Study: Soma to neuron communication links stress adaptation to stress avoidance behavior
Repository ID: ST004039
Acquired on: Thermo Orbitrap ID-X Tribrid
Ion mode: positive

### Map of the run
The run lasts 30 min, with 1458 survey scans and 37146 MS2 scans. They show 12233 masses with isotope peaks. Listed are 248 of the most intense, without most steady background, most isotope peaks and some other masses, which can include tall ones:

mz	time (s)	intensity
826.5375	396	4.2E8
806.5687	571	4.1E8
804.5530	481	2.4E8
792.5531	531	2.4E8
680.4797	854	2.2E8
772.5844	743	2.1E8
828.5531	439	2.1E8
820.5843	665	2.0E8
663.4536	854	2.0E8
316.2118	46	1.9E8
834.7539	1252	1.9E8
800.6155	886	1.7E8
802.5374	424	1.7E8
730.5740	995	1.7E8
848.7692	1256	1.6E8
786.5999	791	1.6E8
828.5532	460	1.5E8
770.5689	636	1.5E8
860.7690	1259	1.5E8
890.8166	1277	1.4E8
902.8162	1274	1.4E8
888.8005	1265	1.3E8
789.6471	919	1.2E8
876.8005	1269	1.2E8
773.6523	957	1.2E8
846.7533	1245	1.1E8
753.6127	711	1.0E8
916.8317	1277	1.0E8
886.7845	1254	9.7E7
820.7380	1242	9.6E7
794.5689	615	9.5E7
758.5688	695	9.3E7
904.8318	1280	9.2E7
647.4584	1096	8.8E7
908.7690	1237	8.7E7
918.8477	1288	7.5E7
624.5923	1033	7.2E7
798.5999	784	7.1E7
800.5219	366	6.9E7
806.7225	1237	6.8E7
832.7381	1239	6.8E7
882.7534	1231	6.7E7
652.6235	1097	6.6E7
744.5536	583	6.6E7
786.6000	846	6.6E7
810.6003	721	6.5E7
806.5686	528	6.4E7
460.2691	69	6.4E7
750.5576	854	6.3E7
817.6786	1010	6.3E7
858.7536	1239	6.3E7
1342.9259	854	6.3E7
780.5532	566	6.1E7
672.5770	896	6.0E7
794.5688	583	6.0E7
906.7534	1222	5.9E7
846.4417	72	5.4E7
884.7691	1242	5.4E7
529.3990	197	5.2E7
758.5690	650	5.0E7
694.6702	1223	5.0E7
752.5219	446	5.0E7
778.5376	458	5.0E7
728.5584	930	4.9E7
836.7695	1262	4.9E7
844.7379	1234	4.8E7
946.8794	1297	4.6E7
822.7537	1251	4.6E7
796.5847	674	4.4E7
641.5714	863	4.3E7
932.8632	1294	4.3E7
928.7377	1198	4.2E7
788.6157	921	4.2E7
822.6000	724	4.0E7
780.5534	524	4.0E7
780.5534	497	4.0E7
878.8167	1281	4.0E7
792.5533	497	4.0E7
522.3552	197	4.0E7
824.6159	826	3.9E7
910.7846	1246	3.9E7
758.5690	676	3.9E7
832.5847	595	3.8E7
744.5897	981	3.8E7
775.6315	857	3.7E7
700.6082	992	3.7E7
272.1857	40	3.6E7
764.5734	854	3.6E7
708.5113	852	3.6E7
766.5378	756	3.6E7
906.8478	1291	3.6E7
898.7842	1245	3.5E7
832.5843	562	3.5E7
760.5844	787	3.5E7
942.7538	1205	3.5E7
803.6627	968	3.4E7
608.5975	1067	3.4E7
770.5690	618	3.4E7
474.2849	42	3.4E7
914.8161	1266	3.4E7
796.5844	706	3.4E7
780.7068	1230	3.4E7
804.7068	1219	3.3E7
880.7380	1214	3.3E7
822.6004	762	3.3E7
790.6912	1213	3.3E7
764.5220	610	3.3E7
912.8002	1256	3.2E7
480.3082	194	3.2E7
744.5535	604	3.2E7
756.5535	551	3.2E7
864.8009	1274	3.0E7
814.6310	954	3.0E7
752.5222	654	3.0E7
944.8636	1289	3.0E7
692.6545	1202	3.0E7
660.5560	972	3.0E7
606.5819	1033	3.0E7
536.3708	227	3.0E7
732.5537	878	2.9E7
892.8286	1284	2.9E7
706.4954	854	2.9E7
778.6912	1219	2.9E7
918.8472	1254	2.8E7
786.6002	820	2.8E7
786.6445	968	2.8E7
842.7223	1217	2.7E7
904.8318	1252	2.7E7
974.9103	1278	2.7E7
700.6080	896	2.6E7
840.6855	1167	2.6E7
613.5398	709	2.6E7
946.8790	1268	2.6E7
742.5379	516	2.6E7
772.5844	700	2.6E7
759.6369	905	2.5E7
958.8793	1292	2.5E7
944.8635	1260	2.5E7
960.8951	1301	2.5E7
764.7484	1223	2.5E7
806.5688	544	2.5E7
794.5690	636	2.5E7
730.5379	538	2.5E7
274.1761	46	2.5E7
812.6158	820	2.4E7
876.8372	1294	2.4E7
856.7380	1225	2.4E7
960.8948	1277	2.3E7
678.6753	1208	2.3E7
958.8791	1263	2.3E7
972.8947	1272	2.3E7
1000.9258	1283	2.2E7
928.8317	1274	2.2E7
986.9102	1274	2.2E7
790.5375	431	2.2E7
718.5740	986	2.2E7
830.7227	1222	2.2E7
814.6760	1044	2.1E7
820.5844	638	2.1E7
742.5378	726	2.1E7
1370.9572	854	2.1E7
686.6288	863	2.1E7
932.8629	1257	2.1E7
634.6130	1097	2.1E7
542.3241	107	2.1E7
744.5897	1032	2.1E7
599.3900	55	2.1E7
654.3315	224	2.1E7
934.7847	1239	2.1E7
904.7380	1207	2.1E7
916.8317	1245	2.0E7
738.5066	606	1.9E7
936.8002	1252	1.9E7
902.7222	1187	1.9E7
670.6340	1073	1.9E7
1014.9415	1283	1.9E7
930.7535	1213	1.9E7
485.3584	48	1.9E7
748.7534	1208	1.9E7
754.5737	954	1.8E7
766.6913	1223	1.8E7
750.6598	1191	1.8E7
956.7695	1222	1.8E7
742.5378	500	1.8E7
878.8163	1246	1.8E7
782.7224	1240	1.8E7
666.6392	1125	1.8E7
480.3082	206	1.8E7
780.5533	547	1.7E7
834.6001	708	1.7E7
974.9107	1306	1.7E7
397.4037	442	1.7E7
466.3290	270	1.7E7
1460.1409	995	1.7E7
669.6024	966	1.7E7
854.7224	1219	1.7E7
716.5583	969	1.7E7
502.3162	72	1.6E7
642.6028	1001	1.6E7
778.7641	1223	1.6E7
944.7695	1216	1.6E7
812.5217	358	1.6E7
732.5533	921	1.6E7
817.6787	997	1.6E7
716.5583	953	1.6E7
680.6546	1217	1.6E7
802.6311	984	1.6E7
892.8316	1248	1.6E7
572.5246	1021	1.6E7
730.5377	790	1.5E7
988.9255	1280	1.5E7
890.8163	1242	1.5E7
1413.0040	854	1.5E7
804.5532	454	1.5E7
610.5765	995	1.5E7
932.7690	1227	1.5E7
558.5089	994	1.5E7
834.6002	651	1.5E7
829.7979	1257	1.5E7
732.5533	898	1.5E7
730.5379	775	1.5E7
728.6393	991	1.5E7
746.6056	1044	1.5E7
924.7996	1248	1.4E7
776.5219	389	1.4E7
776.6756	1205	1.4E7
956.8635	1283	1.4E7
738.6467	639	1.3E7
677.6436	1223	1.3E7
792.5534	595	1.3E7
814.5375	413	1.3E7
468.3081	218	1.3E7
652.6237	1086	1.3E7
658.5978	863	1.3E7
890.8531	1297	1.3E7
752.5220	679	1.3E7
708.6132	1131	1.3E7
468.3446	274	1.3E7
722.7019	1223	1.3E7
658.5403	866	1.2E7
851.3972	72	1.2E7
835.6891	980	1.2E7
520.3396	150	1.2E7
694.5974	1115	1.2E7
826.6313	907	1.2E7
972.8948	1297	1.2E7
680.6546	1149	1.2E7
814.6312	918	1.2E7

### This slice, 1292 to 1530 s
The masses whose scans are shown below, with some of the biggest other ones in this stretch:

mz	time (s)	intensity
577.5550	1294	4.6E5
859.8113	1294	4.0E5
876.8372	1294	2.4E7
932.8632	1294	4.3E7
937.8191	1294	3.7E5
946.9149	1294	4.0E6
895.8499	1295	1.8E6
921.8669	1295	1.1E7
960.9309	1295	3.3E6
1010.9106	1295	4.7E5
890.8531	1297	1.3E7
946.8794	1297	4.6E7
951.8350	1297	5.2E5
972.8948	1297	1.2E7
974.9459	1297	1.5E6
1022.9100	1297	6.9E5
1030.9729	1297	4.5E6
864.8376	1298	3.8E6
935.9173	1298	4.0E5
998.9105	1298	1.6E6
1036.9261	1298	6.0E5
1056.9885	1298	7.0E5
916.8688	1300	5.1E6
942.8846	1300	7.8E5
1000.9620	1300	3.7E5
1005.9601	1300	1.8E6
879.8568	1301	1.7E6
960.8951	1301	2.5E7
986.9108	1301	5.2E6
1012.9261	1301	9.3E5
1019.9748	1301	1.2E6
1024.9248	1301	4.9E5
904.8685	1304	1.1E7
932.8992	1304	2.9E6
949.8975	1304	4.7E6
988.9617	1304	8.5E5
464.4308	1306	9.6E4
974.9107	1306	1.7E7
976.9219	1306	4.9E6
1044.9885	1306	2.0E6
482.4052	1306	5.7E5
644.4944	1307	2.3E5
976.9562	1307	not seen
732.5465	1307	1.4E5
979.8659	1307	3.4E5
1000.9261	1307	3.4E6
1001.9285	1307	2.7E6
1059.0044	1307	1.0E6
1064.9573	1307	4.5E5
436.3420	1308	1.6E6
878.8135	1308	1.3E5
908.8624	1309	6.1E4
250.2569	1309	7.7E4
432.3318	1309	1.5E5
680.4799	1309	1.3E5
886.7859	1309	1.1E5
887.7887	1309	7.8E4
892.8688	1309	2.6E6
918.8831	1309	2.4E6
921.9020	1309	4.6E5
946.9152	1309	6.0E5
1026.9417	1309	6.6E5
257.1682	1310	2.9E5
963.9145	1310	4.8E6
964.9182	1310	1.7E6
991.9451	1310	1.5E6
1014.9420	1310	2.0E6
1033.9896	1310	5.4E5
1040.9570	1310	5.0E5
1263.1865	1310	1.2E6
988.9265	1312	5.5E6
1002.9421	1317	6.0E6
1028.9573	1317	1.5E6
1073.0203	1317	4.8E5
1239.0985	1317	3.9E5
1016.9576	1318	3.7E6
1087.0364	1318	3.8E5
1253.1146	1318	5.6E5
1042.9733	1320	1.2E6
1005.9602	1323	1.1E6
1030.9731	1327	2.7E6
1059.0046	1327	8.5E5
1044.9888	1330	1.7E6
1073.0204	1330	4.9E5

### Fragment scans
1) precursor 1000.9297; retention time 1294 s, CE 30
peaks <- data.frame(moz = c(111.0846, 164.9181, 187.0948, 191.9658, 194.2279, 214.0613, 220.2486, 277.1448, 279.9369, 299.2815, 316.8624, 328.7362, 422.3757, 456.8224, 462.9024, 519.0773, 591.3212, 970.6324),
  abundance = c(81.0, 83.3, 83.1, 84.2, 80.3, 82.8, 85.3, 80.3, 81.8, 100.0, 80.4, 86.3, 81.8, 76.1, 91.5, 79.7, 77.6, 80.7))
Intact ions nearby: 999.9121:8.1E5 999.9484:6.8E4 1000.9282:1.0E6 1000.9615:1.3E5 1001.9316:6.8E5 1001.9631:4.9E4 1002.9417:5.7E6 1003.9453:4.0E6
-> Best ion formula, uncertain: C64H122NO6+. This scan alone may not settle the call. Much of the strong signal is not assigned to this ion.

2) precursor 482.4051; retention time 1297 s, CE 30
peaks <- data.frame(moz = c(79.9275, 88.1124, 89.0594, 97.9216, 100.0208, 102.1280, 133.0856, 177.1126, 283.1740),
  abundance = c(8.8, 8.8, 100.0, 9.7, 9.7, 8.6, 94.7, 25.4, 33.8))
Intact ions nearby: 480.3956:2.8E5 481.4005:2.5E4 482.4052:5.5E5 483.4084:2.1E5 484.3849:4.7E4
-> Likely formula C25H52O7 ([M+NH4]+, ion C25H56NO7+). (p = 0.93).
Ranked candidates for C25H52O7 [M+NH4]+:
CCCCCCCCCCCCCOCCOCCOCCOCCOCCOCCO (0.28)
CCCCCCCCCCCC(C)OCCOCCOCCOCCOCCOCCO (in silico) (0.06)
other (0.66)

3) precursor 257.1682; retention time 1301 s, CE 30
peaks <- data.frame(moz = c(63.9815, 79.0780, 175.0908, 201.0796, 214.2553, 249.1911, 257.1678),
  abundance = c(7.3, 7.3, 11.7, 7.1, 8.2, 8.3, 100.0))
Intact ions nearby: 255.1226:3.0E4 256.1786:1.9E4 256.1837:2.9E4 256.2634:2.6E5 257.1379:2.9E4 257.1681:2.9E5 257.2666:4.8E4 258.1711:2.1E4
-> The ion is C13H25N2OS+. This scan alone may not settle the call.

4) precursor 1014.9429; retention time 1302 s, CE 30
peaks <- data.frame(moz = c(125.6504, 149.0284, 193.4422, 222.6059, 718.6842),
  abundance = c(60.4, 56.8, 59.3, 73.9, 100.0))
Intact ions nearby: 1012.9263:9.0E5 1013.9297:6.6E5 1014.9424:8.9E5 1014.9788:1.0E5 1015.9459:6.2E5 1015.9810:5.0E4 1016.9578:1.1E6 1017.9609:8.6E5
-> The ion is C65H124NO6+. This scan alone may not settle the call. Much of the strong signal is not assigned to this ion.

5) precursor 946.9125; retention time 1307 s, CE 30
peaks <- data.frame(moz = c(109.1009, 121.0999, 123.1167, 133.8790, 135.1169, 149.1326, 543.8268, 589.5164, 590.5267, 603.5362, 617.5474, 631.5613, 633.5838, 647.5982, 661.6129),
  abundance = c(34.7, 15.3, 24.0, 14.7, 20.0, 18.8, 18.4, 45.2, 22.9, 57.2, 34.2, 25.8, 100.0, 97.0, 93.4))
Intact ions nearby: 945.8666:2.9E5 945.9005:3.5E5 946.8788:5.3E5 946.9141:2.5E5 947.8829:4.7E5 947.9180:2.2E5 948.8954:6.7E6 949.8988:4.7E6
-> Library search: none. Formula: undetermined. Small ions: 149.1326 C11H17+, 135.1169 C10H15+, 123.1167 C9H15+, 109.1009 C8H13+. The spectrum may be mixed.

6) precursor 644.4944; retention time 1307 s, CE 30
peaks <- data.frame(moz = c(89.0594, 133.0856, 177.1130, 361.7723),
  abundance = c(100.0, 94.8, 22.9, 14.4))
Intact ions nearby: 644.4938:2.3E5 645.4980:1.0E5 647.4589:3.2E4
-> Fragments: 133.0856 C6H13O3+, 89.0594 C4H9O2+. [M+NH4]+ of C32H66O11; a weak lead is CCCCCCCCCCCCOCCOCCOCCOCCOCCOCCOCCOCCOCCOCCO or something close to it. (p = 0.59) Class: Organooxygen compounds.

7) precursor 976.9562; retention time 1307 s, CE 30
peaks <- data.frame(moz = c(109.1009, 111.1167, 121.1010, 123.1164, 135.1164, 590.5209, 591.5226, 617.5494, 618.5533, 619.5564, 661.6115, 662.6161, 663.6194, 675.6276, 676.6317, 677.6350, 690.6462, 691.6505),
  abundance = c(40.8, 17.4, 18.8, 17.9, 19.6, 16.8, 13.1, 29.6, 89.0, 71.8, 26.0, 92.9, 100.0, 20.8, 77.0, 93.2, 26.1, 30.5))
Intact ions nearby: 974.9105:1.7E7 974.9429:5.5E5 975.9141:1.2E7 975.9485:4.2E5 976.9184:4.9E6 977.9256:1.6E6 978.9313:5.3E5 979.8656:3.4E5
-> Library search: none. Formula: undetermined. Small ions: 135.1164 C10H15+, 123.1164 C9H15+, 121.1010 C9H13+, 111.1167 C8H15+, 109.1009 C8H13+.

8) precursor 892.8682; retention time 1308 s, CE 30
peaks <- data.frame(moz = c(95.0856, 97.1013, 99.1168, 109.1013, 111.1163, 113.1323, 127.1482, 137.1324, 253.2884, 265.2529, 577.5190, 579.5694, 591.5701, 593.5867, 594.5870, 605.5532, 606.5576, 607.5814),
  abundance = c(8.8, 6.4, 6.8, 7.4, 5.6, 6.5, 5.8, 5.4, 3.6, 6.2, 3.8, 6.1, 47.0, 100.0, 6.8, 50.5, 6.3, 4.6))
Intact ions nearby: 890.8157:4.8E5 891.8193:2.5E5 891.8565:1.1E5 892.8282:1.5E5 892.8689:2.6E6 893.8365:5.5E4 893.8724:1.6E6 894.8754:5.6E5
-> Fragments: 593.5867 C39H77O3+, 591.5701 C39H75O3+, 113.1323 C8H17+, 109.1013 C8H13+, 99.1168 C7H15+, 95.0856 C7H11+. Best ion formula, uncertain: C57H114NO5+.

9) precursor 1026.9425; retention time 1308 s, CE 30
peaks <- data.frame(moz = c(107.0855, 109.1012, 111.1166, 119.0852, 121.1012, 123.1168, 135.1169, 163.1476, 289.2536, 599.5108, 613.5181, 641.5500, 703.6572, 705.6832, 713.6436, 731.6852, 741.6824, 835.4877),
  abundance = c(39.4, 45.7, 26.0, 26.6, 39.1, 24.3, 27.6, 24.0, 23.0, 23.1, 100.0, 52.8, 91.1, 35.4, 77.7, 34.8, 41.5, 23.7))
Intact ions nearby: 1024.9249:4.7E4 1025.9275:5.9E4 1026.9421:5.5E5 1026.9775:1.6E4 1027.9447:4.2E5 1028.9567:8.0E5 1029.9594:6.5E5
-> Fragment formulas: 713.6436 C47H85O4+, 703.6572 C46H87O4+, 613.5181 C40H69O4+. The ion is C66H124NO6+. (p = 0.94)

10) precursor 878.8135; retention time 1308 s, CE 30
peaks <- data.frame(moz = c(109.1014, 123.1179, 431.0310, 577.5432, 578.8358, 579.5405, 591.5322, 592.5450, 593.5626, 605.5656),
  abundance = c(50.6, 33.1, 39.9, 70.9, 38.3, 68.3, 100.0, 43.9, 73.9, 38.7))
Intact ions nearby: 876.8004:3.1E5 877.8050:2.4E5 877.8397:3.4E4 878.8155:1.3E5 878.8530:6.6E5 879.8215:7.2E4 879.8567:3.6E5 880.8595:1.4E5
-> Best ion formula, uncertain: C55H108NO6+. This scan alone may not settle the call. The spectrum may be mixed.

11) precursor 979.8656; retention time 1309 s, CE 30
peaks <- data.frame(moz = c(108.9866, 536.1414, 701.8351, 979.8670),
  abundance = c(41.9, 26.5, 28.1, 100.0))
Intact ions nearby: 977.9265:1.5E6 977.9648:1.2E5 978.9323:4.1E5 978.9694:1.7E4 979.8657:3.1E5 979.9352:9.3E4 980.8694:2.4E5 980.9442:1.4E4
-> The ion is C62H116NaO6+. This ion alone may not settle the call.

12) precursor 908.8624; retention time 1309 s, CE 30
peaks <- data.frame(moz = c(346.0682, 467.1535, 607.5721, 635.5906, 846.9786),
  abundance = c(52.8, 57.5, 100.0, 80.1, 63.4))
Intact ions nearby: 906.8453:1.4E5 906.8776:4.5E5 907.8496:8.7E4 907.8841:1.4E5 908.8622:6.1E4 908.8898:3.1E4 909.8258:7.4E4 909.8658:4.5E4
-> The ion is C57H114NO6+. This scan alone may not settle the call.

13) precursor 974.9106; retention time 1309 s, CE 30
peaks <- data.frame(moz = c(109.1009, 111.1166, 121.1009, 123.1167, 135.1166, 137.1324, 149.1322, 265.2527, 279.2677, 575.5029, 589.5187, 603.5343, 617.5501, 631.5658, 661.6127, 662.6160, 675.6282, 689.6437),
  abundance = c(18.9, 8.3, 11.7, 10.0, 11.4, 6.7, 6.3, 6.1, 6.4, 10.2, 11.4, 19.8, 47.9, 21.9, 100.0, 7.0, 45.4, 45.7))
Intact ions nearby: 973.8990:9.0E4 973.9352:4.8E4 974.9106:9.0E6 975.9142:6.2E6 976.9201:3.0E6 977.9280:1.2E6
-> Level 3: TG 59:2 | C62H116O6 | [M+NH4]+.

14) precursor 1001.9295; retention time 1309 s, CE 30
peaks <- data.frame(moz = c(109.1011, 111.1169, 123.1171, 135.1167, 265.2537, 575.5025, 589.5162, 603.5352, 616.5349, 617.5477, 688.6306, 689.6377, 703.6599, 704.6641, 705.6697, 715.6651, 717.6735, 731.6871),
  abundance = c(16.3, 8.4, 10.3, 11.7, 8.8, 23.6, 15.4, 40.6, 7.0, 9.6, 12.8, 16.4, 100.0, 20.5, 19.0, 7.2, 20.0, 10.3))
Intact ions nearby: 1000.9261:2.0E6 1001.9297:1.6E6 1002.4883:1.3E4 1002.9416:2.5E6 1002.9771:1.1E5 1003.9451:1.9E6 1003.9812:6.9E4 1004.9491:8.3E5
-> Best ion formula, uncertain: C64H122NO6+.

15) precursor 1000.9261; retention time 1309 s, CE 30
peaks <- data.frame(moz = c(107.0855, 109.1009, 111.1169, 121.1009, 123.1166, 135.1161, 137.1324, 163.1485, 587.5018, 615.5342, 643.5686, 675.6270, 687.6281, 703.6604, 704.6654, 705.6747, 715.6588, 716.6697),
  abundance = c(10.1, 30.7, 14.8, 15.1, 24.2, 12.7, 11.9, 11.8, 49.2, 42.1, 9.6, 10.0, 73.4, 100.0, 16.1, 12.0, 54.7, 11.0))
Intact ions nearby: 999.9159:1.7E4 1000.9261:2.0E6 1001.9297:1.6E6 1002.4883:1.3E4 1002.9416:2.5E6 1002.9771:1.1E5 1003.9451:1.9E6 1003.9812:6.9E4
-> Assigned ions: 715.6588 C47H87O4+, 703.6604 C46H87O4+, 687.6281 C45H83O4+, 615.5342 C40H71O4+, 587.5018 C38H67O4+, 109.1009 C8H13+. [M+NH4]+ of TG 61:3, C64H118O6 (rule-based lipid annotation). Only the total of carbons and double bonds is known.

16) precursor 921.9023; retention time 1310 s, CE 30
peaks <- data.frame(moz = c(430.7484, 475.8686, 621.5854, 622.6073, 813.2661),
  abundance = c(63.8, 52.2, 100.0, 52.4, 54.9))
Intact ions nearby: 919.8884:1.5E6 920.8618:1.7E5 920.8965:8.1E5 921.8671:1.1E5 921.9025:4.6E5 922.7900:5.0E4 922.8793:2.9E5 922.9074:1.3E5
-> Best ion formula, uncertain: C59H118NO5+. What was isolated is the M+1 isotope of that ion.

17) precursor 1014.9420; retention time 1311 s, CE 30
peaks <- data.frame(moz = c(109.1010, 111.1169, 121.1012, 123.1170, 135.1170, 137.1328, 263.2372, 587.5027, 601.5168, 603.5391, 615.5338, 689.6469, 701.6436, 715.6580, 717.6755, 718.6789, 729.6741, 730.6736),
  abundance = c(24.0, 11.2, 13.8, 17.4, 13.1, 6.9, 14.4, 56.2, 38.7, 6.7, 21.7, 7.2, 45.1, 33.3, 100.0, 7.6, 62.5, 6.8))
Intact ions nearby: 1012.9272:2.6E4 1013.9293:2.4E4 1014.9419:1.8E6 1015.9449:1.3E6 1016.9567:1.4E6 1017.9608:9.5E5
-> Assigned product ions: 729.6741 C48H89O4+, 717.6755 C47H89O4+, 587.5027 C38H67O4+. triacylglycerol; TG 62:3; C65H120O6; [M+NH4]+.

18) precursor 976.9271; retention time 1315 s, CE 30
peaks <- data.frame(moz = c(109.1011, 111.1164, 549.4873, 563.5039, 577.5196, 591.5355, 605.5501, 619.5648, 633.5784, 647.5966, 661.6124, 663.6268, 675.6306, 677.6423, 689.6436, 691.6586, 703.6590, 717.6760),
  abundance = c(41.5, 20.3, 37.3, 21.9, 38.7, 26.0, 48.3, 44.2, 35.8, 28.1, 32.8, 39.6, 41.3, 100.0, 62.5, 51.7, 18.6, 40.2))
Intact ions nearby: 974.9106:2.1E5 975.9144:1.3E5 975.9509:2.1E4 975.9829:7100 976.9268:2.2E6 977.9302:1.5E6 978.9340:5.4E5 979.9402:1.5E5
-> Assigned product ions: 691.6586 C45H87O4+, 689.6436 C45H85O4+, 677.6423 C44H85O4+. [M+NH4]+ of TG 59:1, C62H118O6 (rule-based lipid annotation). Sum composition; the individual chains are not resolved.

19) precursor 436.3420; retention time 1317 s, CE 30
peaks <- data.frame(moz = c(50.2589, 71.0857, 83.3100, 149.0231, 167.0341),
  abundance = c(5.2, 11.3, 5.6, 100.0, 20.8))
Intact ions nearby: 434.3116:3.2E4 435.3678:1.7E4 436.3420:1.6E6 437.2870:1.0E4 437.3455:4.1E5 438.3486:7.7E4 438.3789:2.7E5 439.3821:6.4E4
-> Assigned ions: 167.0341 C8H7O4+, 149.0231 C8H5O3+. Likely formula C26H42O4 ([M+NH4]+, ion C26H46NO4+). (p = 0.93).
Ranked candidates for C26H42O4 [M+NH4]+:
Dinonyl phthalate, CCCCCCCCCOC(=O)c1ccccc1C(=O)OCCCCCCCCC (0.11)
Octyl decyl phthalate, CCCCCCCCCCOC(=O)c1ccccc1C(=O)OCCCCCCCC (0.05)
1-O-heptyl 2-O-undecyl benzene-1,2-dicarboxylate, CCCCCCCCCCCOC(=O)c1ccccc1C(=O)OCCCCCCC (0.04)
bis(2-ethylheptyl) benzene-1,2-dicarboxylate, CCCCCC(CC)COC(=O)c1ccccc1C(=O)OCC(CC)CCCCC (0.03)
other (0.77)

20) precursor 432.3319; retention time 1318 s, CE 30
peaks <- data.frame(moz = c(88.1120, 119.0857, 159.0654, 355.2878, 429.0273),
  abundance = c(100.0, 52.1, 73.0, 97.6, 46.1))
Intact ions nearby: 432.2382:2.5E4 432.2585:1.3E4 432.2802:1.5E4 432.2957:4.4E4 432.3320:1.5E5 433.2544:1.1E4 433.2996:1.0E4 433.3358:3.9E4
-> The ion is C23H46NO6+. This scan alone may not settle the call. (p = 0.96)

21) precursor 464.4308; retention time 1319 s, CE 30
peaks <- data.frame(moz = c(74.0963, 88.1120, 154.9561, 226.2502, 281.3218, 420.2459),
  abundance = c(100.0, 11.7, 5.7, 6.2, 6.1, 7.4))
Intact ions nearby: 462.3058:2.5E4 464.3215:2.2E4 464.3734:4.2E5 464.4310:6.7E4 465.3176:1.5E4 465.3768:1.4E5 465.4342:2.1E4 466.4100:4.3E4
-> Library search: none. Formula: undetermined. Small ions: 88.1120 C5H14N+, 74.0963 C4H12N+. The spectrum may be mixed.

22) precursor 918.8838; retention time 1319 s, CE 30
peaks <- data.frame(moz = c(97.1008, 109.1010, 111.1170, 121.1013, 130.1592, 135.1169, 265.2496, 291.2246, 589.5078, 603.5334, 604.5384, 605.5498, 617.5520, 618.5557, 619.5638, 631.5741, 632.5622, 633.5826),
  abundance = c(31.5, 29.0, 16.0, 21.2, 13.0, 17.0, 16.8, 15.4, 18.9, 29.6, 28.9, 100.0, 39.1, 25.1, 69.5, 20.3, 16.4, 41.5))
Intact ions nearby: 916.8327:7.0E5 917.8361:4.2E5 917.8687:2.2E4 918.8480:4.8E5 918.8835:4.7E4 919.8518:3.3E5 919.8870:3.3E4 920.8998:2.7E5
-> Best ion formula, uncertain: C59H116NO5+. The call may need more than this one scan. (p = 0.60) The spectrum may be mixed.

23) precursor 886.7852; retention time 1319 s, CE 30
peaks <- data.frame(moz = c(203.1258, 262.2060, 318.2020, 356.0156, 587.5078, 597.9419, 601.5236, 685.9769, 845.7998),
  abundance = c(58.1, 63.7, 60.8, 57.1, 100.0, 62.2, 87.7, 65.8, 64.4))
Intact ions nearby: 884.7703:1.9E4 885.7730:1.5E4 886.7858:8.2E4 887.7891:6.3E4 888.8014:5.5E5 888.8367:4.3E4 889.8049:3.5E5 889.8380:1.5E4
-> Best ion formula, uncertain: C56H104NO6+.

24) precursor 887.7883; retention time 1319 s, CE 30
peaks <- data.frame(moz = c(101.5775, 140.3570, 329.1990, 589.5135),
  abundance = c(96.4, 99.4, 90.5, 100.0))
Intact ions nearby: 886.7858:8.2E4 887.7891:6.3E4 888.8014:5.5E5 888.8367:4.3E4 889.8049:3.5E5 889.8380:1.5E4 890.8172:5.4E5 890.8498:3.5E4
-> The ion is C56H104NO6+. What was isolated is the M+1 isotope of that ion.

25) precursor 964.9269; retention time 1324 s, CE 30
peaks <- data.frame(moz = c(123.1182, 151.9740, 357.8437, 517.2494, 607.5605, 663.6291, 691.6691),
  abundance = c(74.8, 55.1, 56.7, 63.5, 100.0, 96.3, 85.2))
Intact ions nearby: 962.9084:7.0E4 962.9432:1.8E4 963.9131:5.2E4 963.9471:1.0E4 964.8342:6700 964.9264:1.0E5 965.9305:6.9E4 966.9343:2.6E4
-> Best ion formula, uncertain: C61H122NO6+.

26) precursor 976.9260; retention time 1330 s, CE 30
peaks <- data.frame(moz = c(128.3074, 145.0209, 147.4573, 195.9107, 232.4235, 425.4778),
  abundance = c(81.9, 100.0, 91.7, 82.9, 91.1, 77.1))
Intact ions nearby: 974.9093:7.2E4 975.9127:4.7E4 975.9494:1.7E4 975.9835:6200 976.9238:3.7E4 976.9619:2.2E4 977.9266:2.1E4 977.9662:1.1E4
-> Best ion formula, uncertain: C62H122NO6+. Much of the strong signal is not assigned to this ion.

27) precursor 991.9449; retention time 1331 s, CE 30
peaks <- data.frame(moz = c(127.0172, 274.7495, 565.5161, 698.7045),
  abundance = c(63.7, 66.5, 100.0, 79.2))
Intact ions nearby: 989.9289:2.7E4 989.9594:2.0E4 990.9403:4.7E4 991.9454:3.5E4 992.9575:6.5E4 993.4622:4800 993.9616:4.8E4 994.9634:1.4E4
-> Best ion formula, uncertain: C63H124NO6+. What was isolated is the M+1 isotope of that ion.

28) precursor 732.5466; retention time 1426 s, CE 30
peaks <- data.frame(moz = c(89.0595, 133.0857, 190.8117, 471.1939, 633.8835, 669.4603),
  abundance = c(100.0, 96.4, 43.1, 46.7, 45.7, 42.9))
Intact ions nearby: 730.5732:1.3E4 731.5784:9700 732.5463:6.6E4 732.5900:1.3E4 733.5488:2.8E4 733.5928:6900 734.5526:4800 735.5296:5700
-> Fragment formulas: 133.0857 C6H13O3+, 89.0595 C4H9O2+. Best ion formula, uncertain: C36H78NO13+. (p = 0.69).
Ranked candidates for C36H74O13 [M+NH4]+:
CCCCCCCCCCCCOCCOCCOCCOCCOCCOCCOCCOCCOCCOCCOCCOCCO (0.30)
CCCCCCCOCCOCCOCCOCCOCCOCCOCCOCCOCCOCCOCCOCCOCCCCC (0.03)
other (0.67)

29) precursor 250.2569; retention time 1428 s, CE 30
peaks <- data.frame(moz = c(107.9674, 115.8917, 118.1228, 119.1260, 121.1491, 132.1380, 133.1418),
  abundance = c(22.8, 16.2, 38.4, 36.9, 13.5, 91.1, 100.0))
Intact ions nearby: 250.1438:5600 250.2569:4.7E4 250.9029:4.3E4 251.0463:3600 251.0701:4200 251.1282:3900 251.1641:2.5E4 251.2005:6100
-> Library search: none. Formula: undetermined. The spectrum may be mixed.

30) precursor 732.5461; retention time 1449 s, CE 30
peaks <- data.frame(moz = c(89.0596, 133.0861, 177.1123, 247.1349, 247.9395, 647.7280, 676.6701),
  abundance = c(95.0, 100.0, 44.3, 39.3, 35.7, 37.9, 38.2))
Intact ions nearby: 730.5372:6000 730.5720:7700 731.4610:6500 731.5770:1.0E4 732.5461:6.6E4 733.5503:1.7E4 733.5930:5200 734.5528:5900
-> Peaks explained: 133.0861 C6H13O3+, 89.0596 C4H9O2+. The ion is C36H78NO13+. (p = 0.98) Class: Organooxygen compounds.

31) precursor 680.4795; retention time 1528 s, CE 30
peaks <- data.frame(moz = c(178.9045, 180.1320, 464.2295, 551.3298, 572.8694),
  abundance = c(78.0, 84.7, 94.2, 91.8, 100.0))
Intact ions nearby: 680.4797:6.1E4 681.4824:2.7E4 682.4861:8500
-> Best ion formula, uncertain: C42H67NO4P+. This scan alone may not settle the call. Much of the strong signal is not assigned to this ion.

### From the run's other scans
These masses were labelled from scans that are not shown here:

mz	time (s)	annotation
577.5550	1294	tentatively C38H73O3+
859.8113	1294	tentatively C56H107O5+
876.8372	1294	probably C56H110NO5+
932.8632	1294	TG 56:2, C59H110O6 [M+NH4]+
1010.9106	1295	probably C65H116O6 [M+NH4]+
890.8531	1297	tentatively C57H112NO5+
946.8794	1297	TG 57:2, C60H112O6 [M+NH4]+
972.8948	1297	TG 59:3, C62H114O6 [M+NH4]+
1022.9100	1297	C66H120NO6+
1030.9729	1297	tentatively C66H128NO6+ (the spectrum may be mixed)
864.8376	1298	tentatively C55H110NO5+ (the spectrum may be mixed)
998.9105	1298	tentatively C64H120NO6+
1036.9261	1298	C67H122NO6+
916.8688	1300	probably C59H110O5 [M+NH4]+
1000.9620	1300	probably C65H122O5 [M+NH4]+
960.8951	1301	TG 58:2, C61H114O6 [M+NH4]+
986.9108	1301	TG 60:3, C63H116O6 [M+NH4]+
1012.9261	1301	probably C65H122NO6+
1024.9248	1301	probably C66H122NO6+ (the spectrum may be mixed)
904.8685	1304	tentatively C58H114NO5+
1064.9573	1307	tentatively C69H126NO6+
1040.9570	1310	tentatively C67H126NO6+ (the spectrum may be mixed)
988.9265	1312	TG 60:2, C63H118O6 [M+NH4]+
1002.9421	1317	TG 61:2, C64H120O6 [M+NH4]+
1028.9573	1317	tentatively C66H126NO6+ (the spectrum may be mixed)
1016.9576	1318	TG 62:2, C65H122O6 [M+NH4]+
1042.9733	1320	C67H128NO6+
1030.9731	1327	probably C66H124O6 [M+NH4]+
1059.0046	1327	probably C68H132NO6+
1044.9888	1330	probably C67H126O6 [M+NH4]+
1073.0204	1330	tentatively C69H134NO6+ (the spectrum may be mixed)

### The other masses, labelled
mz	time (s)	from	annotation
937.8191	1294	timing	probably [M+Na]+ of the molecule that gives 932.8632 (TG 56:2)
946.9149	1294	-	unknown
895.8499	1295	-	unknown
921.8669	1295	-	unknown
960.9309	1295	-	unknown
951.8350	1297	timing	probably [M+Na]+ of the molecule that gives 946.8794 (TG 57:2)
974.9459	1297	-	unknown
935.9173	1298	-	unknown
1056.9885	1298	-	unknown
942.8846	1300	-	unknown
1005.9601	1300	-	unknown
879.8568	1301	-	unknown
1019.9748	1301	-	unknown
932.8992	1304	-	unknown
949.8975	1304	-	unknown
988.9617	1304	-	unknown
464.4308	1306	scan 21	unknown
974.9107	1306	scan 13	TG 59:2, C62H116O6 [M+NH4]+
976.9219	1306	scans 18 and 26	TG 59:1, C62H118O6 [M+NH4]+
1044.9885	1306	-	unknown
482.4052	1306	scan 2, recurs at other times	probably C25H52O7 [M+NH4]+ (perhaps background, or a peak's tail)
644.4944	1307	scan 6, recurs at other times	tentatively CCCCCCCCCCCCOCCOCCOCCOCCOCCOCCOCCOCCOCCOCCO or an isomer, C32H66O11 [M+NH4]+, usually a lab contaminant (perhaps background, or a peak's tail)
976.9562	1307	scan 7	unknown
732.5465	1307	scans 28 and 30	tentatively C36H78NO13+
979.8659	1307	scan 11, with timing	probably [M+Na]+ of the molecule that gives 974.9107 (TG 59:2)
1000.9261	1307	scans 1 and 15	TG 61:3, C64H118O6 [M+NH4]+
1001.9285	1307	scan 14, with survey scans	probably an isotope peak of 1000.9261
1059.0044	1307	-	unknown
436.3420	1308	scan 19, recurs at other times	probably C26H42O4 [M+NH4]+ (perhaps background, or a peak's tail)
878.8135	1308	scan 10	tentatively C55H108NO6+ (the spectrum may be mixed)
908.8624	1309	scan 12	probably C57H114NO6+
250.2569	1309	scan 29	unknown
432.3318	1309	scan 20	probably C23H46NO6+
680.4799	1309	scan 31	tentatively C42H67NO4P+ (the spectrum may be mixed)
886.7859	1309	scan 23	tentatively C56H104NO6+
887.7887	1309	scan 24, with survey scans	probably an isotope peak of 886.7859
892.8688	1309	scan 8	tentatively C57H114NO5+
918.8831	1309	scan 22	tentatively C59H116NO5+ (the spectrum may be mixed)
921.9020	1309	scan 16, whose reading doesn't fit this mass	unknown
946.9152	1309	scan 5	unknown
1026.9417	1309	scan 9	C66H124NO6+
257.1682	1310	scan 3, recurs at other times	probably C13H25N2OS+ (perhaps background, or a peak's tail)
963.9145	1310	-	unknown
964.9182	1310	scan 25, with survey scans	probably an isotope peak of 963.9145, and not the ion that its scan alone suggests
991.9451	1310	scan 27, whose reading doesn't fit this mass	unknown
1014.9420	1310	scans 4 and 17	TG 62:3, C65H120O6 [M+NH4]+
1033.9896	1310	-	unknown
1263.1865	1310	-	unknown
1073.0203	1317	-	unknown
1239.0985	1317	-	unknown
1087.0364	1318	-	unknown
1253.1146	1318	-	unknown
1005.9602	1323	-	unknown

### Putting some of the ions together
- At 1294 s, 2 masses probably come from one molecule, TG 56:2 (C59H110O6): 932.8632 [M+NH4]+ and 937.8191 [M+Na]+.
- At 1297 s, 2 masses probably come from one molecule, TG 57:2 (C60H112O6): 946.8794 [M+NH4]+ and 951.8350 [M+Na]+.
- At 1306 s, 2 masses probably come from one molecule, TG 59:2 (C62H116O6): 974.9107 [M+NH4]+ and 979.8659 [M+Na]+.